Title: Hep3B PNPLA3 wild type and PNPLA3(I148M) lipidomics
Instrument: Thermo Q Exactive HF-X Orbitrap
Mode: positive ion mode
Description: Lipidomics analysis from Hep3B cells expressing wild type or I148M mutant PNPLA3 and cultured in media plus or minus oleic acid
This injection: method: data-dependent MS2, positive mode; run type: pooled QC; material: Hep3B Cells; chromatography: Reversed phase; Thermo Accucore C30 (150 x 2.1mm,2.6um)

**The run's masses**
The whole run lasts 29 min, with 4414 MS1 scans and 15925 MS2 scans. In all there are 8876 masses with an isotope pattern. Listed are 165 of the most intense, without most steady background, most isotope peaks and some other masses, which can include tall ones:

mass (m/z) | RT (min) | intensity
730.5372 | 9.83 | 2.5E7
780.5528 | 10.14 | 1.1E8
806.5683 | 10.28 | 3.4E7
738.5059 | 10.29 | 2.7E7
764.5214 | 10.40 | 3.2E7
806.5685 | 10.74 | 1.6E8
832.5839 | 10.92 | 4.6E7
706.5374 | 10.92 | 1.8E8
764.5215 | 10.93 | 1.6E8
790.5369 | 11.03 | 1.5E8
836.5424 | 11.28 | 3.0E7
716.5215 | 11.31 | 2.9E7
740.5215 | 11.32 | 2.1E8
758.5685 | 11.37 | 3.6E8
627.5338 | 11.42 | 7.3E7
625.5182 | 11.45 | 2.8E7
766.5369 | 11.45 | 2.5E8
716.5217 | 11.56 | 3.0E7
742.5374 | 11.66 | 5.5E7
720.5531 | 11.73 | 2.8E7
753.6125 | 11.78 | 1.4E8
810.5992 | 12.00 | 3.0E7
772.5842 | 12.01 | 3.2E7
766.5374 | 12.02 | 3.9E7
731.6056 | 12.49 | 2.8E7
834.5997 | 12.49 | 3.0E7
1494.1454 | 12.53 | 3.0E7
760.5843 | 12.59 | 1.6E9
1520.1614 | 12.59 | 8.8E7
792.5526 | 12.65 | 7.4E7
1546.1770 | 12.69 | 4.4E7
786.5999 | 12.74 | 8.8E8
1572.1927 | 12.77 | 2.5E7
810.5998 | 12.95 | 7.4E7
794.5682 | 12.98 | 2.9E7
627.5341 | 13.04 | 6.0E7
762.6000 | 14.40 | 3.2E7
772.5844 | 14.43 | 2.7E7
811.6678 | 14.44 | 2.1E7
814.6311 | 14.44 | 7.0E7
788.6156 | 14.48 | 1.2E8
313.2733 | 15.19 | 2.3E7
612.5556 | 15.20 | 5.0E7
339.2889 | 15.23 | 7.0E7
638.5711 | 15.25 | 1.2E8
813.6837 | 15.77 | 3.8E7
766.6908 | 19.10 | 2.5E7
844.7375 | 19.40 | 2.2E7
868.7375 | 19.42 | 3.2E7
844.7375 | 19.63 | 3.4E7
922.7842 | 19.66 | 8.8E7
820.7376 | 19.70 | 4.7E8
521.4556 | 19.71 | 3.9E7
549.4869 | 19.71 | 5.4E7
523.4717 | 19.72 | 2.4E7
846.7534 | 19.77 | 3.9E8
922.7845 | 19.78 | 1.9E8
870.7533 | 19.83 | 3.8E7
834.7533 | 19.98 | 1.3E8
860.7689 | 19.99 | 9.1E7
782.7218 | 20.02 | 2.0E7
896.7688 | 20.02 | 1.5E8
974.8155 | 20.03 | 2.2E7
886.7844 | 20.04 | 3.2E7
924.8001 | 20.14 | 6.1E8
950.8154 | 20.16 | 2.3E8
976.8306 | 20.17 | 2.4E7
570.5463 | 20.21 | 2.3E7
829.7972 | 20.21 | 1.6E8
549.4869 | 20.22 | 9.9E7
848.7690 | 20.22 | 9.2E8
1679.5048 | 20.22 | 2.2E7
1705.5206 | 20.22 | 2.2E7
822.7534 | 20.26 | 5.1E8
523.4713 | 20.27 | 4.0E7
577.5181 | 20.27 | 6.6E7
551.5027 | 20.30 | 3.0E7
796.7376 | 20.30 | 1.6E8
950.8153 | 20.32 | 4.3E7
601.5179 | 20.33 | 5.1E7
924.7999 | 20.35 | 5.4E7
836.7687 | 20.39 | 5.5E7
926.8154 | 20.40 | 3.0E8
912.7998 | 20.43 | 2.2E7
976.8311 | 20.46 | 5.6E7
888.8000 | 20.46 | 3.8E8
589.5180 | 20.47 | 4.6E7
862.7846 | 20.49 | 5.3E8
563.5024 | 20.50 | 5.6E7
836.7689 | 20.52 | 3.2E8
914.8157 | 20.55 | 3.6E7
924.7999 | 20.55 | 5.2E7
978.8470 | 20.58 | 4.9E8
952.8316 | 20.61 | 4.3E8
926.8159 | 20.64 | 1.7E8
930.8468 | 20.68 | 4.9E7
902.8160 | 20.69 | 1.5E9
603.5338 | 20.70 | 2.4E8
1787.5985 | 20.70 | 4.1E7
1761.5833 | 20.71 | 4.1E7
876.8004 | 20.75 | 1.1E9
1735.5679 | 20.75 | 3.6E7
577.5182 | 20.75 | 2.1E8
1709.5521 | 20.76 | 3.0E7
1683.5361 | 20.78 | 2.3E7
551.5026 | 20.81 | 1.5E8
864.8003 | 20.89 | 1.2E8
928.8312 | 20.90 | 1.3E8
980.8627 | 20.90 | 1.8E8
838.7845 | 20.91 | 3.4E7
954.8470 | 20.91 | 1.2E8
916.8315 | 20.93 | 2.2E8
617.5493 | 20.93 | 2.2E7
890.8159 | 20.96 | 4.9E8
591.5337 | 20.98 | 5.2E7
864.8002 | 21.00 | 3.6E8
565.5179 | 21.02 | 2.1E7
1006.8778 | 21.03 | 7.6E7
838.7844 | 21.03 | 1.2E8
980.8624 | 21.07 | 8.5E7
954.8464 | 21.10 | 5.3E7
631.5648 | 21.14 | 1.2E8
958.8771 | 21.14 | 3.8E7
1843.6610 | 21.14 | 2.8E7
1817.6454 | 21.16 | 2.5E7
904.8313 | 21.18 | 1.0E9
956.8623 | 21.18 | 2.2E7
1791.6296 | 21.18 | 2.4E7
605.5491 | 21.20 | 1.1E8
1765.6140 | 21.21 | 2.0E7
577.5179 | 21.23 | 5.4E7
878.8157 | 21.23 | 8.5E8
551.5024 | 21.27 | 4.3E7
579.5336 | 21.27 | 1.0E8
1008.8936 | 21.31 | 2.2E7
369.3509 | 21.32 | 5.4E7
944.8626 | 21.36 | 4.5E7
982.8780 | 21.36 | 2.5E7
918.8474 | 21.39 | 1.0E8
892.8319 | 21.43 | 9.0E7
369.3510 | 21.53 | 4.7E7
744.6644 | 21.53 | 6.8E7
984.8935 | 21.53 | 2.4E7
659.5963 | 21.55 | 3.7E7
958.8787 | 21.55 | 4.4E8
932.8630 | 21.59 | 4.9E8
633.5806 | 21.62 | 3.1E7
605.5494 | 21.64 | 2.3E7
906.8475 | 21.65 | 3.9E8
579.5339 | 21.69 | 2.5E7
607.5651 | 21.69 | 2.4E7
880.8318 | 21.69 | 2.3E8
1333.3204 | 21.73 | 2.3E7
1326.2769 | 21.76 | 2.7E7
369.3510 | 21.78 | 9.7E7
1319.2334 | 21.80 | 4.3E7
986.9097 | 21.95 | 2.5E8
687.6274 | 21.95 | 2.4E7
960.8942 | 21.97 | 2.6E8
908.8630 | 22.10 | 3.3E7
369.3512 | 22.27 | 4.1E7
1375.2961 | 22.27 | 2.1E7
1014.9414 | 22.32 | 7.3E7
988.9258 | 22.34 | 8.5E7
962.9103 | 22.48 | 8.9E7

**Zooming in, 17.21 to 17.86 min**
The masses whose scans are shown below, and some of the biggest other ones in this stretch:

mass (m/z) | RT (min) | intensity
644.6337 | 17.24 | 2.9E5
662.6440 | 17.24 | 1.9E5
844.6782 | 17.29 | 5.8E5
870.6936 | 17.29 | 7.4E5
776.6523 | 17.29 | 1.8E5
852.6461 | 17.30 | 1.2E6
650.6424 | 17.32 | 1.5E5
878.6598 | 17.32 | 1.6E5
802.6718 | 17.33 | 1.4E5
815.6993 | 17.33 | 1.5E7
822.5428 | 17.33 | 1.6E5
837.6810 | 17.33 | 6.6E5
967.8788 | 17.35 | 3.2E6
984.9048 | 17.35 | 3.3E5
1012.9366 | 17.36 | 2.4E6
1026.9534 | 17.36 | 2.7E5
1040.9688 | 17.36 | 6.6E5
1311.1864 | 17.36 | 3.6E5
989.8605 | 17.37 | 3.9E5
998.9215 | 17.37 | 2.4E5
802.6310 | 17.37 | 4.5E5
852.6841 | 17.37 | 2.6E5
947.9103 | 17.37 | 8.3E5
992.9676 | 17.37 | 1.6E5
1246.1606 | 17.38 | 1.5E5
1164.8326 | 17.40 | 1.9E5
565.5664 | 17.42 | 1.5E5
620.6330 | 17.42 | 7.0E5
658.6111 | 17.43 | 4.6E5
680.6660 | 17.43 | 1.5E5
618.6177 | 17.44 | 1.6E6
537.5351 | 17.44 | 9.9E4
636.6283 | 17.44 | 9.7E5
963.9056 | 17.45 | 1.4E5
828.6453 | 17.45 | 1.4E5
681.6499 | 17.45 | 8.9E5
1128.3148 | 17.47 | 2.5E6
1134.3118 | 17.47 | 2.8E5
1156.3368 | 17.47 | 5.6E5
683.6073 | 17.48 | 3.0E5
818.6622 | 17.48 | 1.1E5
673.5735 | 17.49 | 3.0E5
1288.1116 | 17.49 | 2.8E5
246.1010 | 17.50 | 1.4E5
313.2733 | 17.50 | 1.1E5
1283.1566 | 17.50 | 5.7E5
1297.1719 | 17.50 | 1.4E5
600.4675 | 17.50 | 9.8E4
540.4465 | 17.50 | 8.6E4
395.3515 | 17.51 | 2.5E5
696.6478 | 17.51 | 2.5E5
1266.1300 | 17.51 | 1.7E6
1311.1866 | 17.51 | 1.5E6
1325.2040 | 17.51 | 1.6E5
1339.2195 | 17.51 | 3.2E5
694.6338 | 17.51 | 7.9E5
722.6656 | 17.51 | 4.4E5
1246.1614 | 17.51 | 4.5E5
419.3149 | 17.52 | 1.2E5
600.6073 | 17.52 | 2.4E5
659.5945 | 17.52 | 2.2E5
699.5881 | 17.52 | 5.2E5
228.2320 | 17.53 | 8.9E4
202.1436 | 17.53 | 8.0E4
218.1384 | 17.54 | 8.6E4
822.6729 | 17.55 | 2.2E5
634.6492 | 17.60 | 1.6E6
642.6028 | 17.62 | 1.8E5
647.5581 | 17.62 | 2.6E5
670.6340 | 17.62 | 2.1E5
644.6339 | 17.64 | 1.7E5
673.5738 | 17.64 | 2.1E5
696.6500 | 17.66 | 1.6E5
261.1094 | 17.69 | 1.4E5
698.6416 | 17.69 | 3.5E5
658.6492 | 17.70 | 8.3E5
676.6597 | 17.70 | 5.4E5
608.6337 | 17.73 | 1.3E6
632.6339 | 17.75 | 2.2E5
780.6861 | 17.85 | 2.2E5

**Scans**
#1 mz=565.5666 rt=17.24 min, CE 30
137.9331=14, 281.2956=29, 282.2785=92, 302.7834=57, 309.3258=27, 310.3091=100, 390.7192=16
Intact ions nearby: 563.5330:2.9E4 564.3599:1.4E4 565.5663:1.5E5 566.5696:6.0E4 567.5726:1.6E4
Tentative composition C36H73N2O2+. This spectrum alone may not be enough to confirm it.

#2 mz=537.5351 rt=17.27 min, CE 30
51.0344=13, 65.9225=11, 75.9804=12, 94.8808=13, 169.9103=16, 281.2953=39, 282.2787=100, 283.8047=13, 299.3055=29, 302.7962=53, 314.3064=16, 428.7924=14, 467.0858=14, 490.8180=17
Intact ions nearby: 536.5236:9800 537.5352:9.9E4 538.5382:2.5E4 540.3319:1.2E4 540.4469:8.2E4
Tentative composition C34H69N2O2+. A better scan would help confirm this.

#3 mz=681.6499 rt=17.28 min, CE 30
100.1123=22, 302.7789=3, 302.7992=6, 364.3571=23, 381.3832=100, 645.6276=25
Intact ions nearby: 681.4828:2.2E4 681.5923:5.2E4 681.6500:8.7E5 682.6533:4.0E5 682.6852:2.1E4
The ion is C42H85N2O4+.

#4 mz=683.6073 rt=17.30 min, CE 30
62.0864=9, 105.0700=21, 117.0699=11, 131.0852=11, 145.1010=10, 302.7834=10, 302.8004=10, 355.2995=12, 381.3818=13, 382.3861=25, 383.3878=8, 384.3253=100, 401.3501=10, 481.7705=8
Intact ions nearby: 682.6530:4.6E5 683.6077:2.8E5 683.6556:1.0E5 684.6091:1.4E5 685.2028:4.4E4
Formula: undetermined. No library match.

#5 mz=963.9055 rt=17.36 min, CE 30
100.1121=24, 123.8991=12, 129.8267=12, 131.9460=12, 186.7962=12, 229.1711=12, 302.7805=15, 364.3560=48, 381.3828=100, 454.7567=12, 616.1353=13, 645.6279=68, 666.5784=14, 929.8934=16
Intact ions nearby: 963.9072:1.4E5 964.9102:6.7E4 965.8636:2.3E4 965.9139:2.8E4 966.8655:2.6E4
Formula: undetermined. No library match.

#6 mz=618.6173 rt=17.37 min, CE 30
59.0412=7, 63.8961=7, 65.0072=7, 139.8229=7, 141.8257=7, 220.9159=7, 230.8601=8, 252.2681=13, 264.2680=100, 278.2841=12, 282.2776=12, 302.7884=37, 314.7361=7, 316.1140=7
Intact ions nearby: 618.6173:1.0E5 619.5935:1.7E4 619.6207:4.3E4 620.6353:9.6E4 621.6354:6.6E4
Level 3: Cer 18:1;O2/23:0 | C41H81NO3 | [M+H-H2O]+.
Fragment ions:
  278.2841 C19H36N+

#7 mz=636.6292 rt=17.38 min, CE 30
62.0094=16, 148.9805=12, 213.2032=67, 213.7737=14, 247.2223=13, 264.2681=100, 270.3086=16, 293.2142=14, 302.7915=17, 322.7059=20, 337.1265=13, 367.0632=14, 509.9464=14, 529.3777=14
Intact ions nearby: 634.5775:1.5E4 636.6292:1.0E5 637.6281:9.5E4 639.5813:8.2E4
Tentative composition C41H82NO3+. Much of the strong signal is not assigned to this ion.

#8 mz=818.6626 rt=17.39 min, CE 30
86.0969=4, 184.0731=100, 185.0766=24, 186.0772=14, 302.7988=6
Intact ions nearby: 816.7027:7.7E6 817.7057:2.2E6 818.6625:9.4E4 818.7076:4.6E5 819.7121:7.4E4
Ion C46H93NO8P+, likely [M+H]+ of C46H92NO8P; structure open. Likely class: Glycerophospholipids.
Fragment ions:
  184.0731 C5H15NO4P+

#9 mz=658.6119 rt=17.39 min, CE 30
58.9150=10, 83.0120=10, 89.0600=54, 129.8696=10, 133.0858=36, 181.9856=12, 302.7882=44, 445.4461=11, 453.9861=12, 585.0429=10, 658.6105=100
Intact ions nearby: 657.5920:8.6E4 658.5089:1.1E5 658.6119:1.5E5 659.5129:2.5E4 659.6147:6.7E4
Formula: undetermined. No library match.

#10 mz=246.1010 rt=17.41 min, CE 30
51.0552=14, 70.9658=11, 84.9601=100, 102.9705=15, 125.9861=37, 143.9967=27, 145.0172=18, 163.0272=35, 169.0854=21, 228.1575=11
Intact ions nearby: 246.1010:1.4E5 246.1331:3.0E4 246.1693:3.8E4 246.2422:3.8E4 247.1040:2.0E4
Reads as calcium adduct ion (CaC9H20NO4+).

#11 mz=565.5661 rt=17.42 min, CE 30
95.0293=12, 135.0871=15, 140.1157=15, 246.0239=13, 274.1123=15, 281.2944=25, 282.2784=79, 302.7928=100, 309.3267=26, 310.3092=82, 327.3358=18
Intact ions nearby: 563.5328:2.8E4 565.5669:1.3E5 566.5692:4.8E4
Tentative composition C36H73N2O2+.

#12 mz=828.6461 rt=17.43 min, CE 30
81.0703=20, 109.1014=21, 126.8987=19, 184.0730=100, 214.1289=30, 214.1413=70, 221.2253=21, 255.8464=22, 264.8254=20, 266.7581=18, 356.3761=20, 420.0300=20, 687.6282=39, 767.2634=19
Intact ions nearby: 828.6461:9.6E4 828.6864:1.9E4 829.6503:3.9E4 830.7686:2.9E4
Tentative composition C47H91NO8P+.

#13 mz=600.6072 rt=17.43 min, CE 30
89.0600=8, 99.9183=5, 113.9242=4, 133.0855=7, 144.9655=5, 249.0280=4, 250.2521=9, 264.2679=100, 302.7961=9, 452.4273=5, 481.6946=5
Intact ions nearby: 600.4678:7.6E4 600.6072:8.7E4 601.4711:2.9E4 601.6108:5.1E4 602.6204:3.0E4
Tentative composition C41H78NO+. Another ion of the same compound would help confirm this.

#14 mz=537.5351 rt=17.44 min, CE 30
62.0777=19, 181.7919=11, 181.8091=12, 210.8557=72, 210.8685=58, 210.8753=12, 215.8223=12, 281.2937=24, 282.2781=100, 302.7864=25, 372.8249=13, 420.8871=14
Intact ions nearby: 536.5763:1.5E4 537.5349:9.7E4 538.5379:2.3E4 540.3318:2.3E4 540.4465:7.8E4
Likely inorganic or metal-containing ion.

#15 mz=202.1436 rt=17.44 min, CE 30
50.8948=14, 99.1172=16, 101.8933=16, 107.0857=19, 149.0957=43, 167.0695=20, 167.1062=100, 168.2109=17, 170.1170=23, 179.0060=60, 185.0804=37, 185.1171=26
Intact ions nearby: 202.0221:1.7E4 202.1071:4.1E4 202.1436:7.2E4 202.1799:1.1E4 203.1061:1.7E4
Tentative composition C10H20NO3+. This spectrum alone may not be enough to confirm it.
Fragment ions:
  185.1171 C10H17O3+
  170.1170 C9H16NO2+
  167.1062 C10H15O2+
  149.0957 C10H13O+
  107.0857 C8H11+
  99.1172 C7H15+

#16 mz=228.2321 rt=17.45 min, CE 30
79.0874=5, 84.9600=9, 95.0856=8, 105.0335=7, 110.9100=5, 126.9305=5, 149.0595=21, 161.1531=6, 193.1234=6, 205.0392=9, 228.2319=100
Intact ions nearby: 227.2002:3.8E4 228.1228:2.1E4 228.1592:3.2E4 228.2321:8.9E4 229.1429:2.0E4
Formula: undetermined. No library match. The spectrum may be mixed.

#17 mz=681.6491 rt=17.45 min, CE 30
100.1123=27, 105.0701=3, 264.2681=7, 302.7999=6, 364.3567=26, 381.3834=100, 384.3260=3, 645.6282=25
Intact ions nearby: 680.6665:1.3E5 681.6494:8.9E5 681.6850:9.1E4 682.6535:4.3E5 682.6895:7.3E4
The ion is C42H85N2O4+.

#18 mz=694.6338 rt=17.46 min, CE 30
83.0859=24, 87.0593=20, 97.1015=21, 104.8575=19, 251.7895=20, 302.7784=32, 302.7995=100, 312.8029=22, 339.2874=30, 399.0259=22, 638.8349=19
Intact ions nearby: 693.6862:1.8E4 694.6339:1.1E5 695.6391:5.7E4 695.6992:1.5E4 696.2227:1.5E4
Tentative composition C43H84NO5+. Much of the strong signal is not assigned to this ion.

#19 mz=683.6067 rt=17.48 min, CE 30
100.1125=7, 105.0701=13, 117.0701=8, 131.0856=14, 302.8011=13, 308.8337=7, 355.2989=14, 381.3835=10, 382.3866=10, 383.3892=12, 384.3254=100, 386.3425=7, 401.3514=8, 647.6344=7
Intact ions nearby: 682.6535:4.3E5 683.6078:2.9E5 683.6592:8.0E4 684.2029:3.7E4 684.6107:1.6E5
Formula: undetermined. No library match.

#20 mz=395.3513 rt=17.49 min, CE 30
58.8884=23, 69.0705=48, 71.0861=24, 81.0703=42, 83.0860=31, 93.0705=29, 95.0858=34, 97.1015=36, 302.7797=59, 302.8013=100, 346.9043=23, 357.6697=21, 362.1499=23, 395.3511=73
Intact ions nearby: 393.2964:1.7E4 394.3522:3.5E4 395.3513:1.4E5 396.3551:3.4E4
Formula: undetermined. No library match.

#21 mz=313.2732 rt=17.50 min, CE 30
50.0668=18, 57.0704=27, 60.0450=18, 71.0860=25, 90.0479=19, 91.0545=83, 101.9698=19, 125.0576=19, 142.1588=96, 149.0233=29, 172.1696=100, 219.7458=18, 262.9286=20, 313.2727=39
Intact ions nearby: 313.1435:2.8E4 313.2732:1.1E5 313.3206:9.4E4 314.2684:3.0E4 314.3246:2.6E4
Formula: undetermined. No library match. The spectrum may be mixed.

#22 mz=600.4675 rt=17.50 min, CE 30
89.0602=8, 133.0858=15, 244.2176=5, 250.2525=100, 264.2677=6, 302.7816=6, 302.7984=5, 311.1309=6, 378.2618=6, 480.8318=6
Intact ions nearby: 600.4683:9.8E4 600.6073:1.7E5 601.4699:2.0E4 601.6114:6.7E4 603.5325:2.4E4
Tentative composition C30H66NO10+. The spectrum may be mixed.
Fragment ions:
  250.2525 C17H32N+
  133.0858 C6H13O3+
  89.0602 C4H9O2+

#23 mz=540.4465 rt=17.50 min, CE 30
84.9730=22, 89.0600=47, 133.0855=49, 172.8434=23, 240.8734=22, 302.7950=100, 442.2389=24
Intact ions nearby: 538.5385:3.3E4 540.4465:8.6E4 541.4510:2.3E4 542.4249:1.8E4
Tentative composition C28H62NO8+. Much of the strong signal is not assigned to this ion.

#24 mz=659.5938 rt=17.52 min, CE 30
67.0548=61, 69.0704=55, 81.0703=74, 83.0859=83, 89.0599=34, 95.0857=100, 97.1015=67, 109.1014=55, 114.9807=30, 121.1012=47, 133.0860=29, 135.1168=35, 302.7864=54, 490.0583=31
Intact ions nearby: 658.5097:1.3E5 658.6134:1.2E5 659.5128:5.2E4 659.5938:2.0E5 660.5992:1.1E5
Formula: undetermined. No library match.

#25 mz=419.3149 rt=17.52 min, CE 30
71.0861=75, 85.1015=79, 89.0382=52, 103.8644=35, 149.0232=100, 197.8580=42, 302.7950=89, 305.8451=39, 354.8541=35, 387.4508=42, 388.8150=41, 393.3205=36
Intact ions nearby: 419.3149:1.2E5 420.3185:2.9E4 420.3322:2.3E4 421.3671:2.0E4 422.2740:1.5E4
Ion C26H43O4+, likely [M+H]+ of C26H42O4; structure open. Much of the strong signal is not assigned to this ion.

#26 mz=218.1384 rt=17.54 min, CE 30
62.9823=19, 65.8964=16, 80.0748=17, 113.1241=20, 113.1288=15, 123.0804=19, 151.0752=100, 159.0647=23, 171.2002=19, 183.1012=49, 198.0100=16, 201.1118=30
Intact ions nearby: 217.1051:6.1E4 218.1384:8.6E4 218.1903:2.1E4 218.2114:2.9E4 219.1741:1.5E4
Tentative composition C10H20NO4+. This spectrum alone may not be enough to confirm it.
Fragment ions:
  201.1118 C10H17O4+
  183.1012 C10H15O3+
  159.0647 C7H11O4+
  151.0752 C9H11O2+
  123.0804 C8H11O+

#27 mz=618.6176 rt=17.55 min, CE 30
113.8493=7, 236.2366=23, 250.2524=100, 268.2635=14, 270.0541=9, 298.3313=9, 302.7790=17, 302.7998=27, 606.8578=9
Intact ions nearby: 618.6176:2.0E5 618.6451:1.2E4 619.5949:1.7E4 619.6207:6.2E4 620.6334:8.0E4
Tentative composition C41H80NO2+.

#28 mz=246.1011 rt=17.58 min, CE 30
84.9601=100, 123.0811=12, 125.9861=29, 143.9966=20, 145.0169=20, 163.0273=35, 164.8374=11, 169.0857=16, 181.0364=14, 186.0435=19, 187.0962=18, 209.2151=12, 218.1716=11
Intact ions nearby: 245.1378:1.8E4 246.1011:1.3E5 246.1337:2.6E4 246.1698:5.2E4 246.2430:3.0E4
Reads as calcium adduct ion (CaC9H20NO4+).

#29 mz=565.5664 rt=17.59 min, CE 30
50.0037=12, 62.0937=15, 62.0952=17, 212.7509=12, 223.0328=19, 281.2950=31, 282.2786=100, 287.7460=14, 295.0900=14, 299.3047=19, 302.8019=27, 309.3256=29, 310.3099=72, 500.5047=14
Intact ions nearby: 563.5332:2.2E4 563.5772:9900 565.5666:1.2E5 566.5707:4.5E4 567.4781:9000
Tentative composition C36H73N2O2+. This spectrum alone may not be enough to confirm it.

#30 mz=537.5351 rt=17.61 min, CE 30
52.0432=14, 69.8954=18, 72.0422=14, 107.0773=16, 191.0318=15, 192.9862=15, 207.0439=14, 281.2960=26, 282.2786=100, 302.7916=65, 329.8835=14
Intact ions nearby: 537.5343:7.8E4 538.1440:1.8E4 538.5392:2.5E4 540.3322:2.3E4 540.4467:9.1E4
Tentative composition C34H69N2O2+. Much of the strong signal is not assigned to this ion.

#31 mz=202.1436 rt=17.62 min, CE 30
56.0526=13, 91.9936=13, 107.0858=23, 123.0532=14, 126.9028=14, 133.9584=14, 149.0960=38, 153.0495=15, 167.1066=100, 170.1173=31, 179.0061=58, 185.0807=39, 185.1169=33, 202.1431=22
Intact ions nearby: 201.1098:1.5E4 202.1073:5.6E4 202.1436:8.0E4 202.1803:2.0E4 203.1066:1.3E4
The ion is C10H20NO3+.
Fragment ions:
  202.1431 C10H20NO3+ (precursor)
  185.1169 C10H17O3+
  170.1173 C9H16NO2+
  167.1066 C10H15O2+
  149.0960 C10H13O+
  107.0858 C8H11+

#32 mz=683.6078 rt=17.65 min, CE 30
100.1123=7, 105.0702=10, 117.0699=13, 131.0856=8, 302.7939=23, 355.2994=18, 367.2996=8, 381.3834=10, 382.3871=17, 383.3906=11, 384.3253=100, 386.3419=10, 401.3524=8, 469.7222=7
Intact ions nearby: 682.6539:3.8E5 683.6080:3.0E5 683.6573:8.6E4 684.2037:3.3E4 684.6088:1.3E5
Formula candidates: C42H84O4P+, score 0.14. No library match.

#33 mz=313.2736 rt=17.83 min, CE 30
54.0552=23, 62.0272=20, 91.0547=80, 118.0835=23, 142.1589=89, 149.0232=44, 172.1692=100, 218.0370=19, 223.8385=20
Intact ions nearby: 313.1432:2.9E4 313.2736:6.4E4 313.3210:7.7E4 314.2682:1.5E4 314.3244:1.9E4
Tentative composition C19H37O3+. This spectrum alone may not be enough to confirm it. Much of the strong signal is not assigned to this ion. The spectrum may be mixed.

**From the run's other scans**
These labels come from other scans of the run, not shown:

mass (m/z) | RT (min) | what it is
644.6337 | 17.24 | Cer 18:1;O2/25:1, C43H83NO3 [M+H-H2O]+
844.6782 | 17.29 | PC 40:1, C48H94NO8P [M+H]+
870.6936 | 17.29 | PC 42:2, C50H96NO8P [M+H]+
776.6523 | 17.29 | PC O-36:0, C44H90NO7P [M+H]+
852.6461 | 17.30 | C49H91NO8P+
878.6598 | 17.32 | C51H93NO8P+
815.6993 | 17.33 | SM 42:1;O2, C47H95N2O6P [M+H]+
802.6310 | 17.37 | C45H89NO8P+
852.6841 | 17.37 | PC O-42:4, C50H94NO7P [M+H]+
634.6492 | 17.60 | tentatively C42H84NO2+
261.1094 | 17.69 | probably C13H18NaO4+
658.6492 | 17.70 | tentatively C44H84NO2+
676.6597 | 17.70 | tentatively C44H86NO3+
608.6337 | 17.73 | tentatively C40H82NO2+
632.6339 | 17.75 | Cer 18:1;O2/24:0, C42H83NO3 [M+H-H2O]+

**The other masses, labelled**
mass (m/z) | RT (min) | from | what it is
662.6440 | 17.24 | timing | probably [M+H]+ of the molecule that gives 644.6337 (Cer 18:1;O2/25:1)
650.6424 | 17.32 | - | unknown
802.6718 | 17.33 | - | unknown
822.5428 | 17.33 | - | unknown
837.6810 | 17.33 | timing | probably [M+Na]+ of the molecule that gives 815.6993 (SM 42:1;O2)
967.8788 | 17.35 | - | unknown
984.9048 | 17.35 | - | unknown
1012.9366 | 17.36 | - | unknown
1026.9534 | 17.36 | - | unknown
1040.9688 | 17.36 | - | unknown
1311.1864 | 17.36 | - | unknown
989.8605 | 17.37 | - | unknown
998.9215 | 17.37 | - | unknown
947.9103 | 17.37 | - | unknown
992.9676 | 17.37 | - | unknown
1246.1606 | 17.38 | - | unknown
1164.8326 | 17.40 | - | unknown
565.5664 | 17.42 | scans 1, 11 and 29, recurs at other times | tentatively C36H73N2O2+ (perhaps background, or a peak's tail)
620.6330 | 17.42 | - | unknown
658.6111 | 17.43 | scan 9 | unknown
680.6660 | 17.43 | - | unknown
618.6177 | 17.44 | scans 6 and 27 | Cer 18:1;O2/23:0, C41H81NO3 [M+H-H2O]+
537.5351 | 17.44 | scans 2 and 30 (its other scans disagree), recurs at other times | tentatively C34H69N2O2+ (perhaps background, or a peak's tail)
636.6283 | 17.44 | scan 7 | tentatively C41H82NO3+ (the spectrum may be mixed)
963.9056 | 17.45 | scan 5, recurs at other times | unknown (perhaps background, or a peak's tail)
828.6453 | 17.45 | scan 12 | tentatively C47H91NO8P+
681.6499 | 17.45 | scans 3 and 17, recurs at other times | probably C42H85N2O4+ (perhaps background, or a peak's tail)
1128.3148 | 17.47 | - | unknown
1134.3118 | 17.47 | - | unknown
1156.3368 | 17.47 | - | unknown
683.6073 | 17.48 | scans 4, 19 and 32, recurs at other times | unknown (perhaps background, or a peak's tail)
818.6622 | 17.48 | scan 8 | probably C46H92NO8P [M+H]+
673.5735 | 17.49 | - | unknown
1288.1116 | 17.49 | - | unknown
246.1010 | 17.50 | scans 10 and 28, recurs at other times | probably a calcium adduct ion (perhaps background, or a peak's tail)
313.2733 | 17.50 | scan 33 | tentatively C19H37O3+ (the spectrum may be mixed)
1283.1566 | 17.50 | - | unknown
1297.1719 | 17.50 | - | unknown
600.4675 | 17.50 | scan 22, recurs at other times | tentatively C30H66NO10+ (the spectrum may be mixed) (perhaps background, or a peak's tail)
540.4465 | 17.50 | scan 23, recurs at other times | tentatively C28H62NO8+ (the spectrum may be mixed) (perhaps background, or a peak's tail)
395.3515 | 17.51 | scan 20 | unknown
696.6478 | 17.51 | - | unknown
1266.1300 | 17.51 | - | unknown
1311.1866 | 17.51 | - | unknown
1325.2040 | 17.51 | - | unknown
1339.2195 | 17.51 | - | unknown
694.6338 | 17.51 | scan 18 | tentatively C43H84NO5+ (the spectrum may be mixed)
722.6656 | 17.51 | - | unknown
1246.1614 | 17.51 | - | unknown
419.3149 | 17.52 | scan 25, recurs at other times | probably C26H42O4 [M+H]+ (the spectrum may be mixed) (perhaps background, or a peak's tail)
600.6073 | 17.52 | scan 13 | tentatively C41H78NO+
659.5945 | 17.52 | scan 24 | unknown
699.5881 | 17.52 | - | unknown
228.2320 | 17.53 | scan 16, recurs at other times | unknown (perhaps background, or a peak's tail)
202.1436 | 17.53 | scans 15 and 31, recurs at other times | tentatively C10H20NO3+ (perhaps background, or a peak's tail)
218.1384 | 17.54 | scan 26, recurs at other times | tentatively C10H20NO4+ (perhaps background, or a peak's tail)
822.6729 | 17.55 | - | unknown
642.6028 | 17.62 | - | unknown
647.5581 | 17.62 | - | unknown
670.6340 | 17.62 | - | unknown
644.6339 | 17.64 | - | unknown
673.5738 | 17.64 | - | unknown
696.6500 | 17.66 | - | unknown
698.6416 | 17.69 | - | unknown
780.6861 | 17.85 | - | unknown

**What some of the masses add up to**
- At 17.24 min, 2 masses probably come from one molecule, Cer 18:1;O2/25:1 (C43H83NO3): 644.6337 [M+H-H2O]+ and 662.6440 [M+H]+.
- At 17.33 min, 2 masses probably come from one molecule, SM 42:1;O2 (C47H95N2O6P): 815.6993 [M+H]+ and 837.6810 [M+Na]+.